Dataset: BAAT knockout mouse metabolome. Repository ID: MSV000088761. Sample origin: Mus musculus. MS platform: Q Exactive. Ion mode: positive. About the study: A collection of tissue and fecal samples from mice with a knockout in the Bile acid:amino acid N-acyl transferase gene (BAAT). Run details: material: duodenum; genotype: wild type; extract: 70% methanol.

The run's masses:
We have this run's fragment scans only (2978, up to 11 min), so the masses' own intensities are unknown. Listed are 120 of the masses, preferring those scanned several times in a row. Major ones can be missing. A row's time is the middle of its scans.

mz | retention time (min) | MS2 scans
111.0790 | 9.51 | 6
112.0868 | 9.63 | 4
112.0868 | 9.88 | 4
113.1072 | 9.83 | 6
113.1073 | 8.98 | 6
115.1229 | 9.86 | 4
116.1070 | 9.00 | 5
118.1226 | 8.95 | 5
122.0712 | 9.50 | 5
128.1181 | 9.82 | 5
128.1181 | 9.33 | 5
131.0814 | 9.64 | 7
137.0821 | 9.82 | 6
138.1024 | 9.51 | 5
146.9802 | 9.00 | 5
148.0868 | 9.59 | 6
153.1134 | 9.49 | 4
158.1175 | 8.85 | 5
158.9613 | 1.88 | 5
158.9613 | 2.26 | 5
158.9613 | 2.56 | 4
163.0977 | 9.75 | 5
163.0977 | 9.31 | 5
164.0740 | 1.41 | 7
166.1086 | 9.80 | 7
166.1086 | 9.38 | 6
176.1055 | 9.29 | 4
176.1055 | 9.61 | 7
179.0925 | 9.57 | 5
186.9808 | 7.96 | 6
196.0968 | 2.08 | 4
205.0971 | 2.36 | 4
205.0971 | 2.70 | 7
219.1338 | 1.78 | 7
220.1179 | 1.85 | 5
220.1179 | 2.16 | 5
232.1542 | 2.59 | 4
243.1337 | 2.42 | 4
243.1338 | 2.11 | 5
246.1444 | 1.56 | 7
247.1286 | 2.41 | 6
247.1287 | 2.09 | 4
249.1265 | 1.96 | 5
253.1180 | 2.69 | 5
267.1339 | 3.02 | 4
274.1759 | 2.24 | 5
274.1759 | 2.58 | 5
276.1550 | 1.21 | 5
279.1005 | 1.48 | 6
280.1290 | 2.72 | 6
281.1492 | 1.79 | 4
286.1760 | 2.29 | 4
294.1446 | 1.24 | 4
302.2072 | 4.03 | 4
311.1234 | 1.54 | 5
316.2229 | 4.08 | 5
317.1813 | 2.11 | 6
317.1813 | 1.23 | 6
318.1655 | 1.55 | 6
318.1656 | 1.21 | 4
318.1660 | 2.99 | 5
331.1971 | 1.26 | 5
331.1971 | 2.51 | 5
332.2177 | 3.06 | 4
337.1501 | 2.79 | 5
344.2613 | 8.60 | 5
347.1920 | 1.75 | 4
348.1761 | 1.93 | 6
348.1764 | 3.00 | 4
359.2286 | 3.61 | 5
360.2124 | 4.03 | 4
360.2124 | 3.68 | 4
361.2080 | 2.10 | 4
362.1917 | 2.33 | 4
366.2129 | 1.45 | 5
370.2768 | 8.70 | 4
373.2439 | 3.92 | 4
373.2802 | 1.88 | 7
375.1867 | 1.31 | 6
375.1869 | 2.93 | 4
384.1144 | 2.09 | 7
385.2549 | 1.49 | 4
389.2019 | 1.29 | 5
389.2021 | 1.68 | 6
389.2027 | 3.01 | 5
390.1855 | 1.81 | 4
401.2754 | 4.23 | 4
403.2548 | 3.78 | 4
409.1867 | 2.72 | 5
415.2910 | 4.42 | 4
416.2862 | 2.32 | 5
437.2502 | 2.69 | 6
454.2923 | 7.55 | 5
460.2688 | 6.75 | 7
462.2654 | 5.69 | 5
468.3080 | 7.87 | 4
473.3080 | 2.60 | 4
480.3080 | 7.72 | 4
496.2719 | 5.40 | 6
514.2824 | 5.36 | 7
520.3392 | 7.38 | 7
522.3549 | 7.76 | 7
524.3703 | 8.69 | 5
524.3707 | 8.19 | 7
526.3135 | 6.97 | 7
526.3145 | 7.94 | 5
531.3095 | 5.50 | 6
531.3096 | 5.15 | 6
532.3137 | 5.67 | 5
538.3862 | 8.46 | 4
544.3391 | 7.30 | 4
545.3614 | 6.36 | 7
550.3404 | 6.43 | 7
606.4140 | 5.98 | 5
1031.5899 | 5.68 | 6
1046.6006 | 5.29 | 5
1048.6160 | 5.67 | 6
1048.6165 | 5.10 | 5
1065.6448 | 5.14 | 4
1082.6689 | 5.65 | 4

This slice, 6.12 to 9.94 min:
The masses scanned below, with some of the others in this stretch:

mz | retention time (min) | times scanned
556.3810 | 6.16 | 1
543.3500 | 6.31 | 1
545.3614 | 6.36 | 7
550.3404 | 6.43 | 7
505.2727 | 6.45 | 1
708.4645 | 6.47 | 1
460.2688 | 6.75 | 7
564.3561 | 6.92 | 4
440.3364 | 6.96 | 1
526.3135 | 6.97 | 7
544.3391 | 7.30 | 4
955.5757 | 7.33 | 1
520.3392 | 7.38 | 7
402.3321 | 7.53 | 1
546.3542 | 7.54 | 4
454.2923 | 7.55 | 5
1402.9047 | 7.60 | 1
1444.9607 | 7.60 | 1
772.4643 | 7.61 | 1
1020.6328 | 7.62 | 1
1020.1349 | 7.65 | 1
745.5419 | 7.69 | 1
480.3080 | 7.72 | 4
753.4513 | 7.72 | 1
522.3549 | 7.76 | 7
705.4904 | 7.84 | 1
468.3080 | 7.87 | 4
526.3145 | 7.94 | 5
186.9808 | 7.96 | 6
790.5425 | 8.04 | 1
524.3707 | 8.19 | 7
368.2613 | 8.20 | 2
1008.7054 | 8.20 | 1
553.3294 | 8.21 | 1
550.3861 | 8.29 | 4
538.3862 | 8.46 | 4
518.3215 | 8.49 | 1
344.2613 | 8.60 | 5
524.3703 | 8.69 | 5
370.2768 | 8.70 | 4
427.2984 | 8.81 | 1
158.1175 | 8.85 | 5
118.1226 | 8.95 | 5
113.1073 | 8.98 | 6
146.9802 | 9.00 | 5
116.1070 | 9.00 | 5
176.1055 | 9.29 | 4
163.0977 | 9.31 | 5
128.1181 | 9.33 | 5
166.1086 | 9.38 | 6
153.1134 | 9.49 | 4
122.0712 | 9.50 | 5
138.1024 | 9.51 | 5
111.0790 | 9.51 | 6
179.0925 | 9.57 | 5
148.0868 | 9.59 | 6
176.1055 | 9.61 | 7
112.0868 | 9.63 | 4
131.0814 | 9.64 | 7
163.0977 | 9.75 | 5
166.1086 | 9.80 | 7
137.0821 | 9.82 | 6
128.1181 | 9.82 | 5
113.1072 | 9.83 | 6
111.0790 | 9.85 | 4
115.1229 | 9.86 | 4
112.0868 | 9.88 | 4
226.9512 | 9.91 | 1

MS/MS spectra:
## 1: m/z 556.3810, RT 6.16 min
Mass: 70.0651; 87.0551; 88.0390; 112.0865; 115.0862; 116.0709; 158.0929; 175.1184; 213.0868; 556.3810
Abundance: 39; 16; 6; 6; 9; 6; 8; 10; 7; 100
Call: Fragments: 213.0868 C9H13N2O4+, 175.1184 C6H15N4O2+, 158.0929 C6H12N3O2+, 115.0862 C5H11N2O+, 87.0551 C3H7N2O+, 70.0651 C4H8N+. Ion C26H50N7O6+, likely [M+H]+ of C26H49N7O6; structure open.
Ranked candidates for C26H49N7O6 [M+H]+: CCCCCCCCCCCCCC(=O)NCC(=O)NC(CC(N)=O)C(=O)NC(CCCNC(=N)N)C(=O)O (in silico) (0.11); none of these (0.89)

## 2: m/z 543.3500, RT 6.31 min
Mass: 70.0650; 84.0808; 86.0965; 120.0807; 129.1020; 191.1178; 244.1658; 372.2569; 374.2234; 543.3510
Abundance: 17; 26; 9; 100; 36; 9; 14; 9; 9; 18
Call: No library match. No formula scored well. Fragments with one fitting formula: 129.1020 C6H13N2O+, 120.0807 C8H10N+, 86.0965 C5H12N+, 84.0808 C5H10N+, 70.0650 C4H8N+.

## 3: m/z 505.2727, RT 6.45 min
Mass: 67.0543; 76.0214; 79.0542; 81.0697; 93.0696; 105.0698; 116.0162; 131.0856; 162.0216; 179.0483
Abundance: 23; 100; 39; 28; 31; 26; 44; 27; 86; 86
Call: Tentative composition C27H41N2O5S+.

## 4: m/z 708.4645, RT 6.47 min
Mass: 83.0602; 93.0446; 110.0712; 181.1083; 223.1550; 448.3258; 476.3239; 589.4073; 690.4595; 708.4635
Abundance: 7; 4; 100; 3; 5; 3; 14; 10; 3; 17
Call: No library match. No formula scored well. Fragments with one fitting formula: 110.0712 C5H8N3+, 83.0602 C4H7N2+.

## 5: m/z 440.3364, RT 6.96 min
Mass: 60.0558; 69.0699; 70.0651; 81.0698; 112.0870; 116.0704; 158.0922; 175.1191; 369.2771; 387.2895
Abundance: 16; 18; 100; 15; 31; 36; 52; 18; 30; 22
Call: Assigned product ions: 116.0704 C5H10NO2+, 70.0651 C4H8N+. Ion C25H46NO5+, likely [M+H]+ of C25H45NO5; structure open.

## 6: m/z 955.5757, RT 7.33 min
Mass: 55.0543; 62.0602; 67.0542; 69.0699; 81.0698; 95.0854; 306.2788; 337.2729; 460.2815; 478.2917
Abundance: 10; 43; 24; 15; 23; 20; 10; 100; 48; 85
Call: Assigned ions: 478.2917 C23H45NO7P+, 337.2729 C21H37O3+. Tentative composition C46H89N2O14P2+.

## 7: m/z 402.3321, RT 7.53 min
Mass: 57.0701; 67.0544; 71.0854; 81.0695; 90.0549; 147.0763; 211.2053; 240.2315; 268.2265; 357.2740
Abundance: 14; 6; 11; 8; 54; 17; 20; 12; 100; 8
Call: Ion C21H44N3O4+, likely [M+NH4]+ of C21H40N2O4; structure open.

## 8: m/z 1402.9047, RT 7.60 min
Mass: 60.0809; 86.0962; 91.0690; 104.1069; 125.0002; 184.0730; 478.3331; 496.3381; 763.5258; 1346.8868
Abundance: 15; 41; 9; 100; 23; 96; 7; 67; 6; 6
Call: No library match. No formula scored well. Fragments with one fitting formula: 104.1069 C5H14NO+, 86.0962 C5H12N+, 60.0809 C3H10N+.

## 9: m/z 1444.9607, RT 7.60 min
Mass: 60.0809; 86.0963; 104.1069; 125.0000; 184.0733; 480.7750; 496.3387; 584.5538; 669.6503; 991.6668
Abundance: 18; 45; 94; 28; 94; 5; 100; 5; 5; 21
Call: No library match. No formula scored well. Fragments with one fitting formula: 104.1069 C5H14NO+, 86.0963 C5H12N+, 60.0809 C3H10N+.

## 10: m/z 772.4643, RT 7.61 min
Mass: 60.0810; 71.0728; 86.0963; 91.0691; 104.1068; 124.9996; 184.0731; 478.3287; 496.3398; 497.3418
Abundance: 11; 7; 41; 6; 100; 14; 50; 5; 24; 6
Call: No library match. No formula scored well. Fragments with one fitting formula: 104.1068 C5H14NO+, 86.0963 C5H12N+, 60.0810 C3H10N+.

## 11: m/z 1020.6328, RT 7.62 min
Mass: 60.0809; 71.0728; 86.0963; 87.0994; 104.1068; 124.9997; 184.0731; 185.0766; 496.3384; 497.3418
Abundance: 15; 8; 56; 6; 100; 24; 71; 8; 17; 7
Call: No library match. No formula scored well. Fragments with one fitting formula: 104.1068 C5H14NO+, 86.0963 C5H12N+, 60.0809 C3H10N+.

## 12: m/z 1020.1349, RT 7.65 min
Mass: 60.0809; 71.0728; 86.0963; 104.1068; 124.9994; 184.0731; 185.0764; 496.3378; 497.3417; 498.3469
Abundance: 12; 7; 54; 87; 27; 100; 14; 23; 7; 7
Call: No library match. No formula scored well. Fragments with one fitting formula: 104.1068 C5H14NO+, 86.0963 C5H12N+, 60.0809 C3H10N+.

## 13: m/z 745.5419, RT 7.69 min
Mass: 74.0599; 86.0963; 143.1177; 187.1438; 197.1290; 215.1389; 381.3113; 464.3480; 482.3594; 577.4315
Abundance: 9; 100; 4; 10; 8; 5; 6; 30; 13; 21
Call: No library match. No formula scored well. Fragments with one fitting formula: 86.0963 C5H12N+, 74.0599 C3H8NO+.

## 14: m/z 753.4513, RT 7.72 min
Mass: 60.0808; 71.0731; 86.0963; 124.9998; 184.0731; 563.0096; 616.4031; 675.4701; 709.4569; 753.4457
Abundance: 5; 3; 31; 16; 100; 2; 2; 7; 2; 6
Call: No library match. No formula scored well. Fragments with one fitting formula: 86.0963 C5H12N+, 60.0808 C3H10N+.

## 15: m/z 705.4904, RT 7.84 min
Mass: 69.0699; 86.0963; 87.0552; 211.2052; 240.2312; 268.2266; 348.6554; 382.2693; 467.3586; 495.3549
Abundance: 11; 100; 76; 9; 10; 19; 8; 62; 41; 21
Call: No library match. Candidate ion formulas, none certain: C37H65N6O7+ 0.13. Fragments with one fitting formula: 87.0552 C3H7N2O+, 86.0963 C5H12N+, 69.0699 C5H9+.

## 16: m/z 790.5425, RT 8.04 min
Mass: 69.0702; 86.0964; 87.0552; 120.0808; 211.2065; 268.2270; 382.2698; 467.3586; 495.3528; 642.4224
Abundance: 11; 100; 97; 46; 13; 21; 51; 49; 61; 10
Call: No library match. No formula scored well. Fragments with one fitting formula: 120.0808 C8H10N+, 87.0552 C3H7N2O+, 86.0964 C5H12N+, 69.0702 C5H9+.

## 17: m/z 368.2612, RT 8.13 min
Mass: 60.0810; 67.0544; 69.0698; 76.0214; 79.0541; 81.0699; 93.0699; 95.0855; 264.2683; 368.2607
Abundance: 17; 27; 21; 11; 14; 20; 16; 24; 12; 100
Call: Peaks explained: 95.0855 C7H11+, 67.0544 C5H7+. Ion C21H38NO2S+, likely [M+H]+ of C21H37NO2S; structure open.
Ranked candidates for C21H37NO2S [M+H]+: CCCCCC=CCC=CCCCCCCCC1NC(C(=O)O)CS1 (in silico) (0.22); none of these (0.78)

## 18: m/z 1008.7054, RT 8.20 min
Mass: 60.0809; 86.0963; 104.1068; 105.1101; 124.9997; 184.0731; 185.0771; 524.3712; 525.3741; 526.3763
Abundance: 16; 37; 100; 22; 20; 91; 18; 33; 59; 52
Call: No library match. No formula scored well. Fragments with one fitting formula: 104.1068 C5H14NO+, 86.0963 C5H12N+, 60.0809 C3H10N+.

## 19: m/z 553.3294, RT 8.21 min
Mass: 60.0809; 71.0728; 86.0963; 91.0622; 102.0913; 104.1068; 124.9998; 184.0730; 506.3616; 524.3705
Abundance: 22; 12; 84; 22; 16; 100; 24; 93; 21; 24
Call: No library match. No formula scored well. Fragments with one fitting formula: 104.1068 C5H14NO+, 102.0913 C5H12NO+, 86.0963 C5H12N+, 60.0809 C3H10N+.

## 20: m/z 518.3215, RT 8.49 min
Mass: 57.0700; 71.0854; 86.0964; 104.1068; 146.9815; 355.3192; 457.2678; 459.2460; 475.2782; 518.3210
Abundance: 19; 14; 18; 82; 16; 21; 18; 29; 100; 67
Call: Tentatively the lipid LPE 19:0 (C24H50NO7P, [M+Na]+).

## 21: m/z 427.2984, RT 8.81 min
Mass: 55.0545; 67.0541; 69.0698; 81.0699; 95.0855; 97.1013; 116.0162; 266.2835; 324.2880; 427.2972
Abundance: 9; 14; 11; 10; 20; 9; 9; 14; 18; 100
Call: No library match. No formula scored well. Fragments with one fitting formula: 95.0855 C7H11+, 81.0699 C6H9+, 69.0698 C5H9+, 67.0541 C5H7+, 55.0545 C4H7+.

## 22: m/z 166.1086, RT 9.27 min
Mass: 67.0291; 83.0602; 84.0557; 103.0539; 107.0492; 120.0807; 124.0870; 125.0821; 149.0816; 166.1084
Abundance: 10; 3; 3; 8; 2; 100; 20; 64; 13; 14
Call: Ion formula C7H12N5+; adduct and structure open.

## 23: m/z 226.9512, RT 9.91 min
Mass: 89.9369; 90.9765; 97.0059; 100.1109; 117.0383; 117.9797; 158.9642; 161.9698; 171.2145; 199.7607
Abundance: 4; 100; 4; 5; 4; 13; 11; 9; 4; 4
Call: Likely salt cluster ion.

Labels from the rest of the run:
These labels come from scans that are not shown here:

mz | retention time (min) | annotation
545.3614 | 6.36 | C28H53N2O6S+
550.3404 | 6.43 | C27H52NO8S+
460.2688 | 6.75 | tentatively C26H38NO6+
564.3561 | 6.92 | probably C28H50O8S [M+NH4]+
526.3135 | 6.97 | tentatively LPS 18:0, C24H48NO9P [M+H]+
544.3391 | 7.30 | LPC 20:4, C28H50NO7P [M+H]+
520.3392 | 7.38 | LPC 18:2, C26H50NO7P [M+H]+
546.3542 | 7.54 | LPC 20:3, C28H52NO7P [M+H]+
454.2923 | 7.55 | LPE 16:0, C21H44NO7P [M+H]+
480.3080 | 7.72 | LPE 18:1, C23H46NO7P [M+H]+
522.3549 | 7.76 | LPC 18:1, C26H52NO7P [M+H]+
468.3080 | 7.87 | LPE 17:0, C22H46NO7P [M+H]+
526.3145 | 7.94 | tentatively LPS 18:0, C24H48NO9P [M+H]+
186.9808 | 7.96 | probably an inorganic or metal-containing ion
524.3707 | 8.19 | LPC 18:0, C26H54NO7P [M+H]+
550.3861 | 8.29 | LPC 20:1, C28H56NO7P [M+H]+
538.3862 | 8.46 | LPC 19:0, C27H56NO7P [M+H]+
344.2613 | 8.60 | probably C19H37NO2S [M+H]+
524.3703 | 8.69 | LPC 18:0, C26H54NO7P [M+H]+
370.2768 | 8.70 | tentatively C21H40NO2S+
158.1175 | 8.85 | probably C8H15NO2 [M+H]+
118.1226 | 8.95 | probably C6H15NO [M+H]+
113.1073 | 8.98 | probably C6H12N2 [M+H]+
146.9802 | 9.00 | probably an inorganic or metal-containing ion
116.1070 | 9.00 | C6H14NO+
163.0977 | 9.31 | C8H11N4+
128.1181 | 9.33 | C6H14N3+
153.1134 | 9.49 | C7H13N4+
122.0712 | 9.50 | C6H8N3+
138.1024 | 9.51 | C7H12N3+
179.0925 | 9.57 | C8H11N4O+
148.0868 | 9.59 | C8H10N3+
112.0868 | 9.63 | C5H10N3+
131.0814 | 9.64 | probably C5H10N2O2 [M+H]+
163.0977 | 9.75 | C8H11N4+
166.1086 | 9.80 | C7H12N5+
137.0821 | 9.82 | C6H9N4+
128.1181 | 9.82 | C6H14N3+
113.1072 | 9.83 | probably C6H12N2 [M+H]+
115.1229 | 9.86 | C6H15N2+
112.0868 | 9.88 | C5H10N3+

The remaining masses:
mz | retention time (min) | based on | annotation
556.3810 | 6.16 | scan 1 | probably C26H49N7O6 [M+H]+
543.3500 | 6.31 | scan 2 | unlabelled
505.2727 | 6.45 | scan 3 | tentatively C27H41N2O5S+
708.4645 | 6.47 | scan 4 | unlabelled
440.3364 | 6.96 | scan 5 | probably C25H45NO5 [M+H]+
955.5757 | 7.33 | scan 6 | tentatively C46H89N2O14P2+
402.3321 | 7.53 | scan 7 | probably C21H40N2O4 [M+NH4]+
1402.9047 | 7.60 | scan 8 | unlabelled
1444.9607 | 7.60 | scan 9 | unlabelled
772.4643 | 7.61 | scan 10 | unlabelled
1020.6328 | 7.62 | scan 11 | unlabelled
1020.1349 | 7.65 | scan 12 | unlabelled
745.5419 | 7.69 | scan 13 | unlabelled
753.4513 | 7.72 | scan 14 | unlabelled
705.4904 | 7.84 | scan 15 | unlabelled
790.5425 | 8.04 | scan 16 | unlabelled
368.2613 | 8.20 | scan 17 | probably C21H37NO2S [M+H]+
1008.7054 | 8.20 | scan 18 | unlabelled
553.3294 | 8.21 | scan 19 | unlabelled
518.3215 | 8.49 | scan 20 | tentatively LPE 19:0, C24H50NO7P [M+Na]+
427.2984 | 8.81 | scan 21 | unlabelled
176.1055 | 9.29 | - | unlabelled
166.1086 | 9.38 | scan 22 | C7H12N5+
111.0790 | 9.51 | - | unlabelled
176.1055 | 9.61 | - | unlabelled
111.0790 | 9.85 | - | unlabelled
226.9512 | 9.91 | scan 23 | probably a salt cluster ion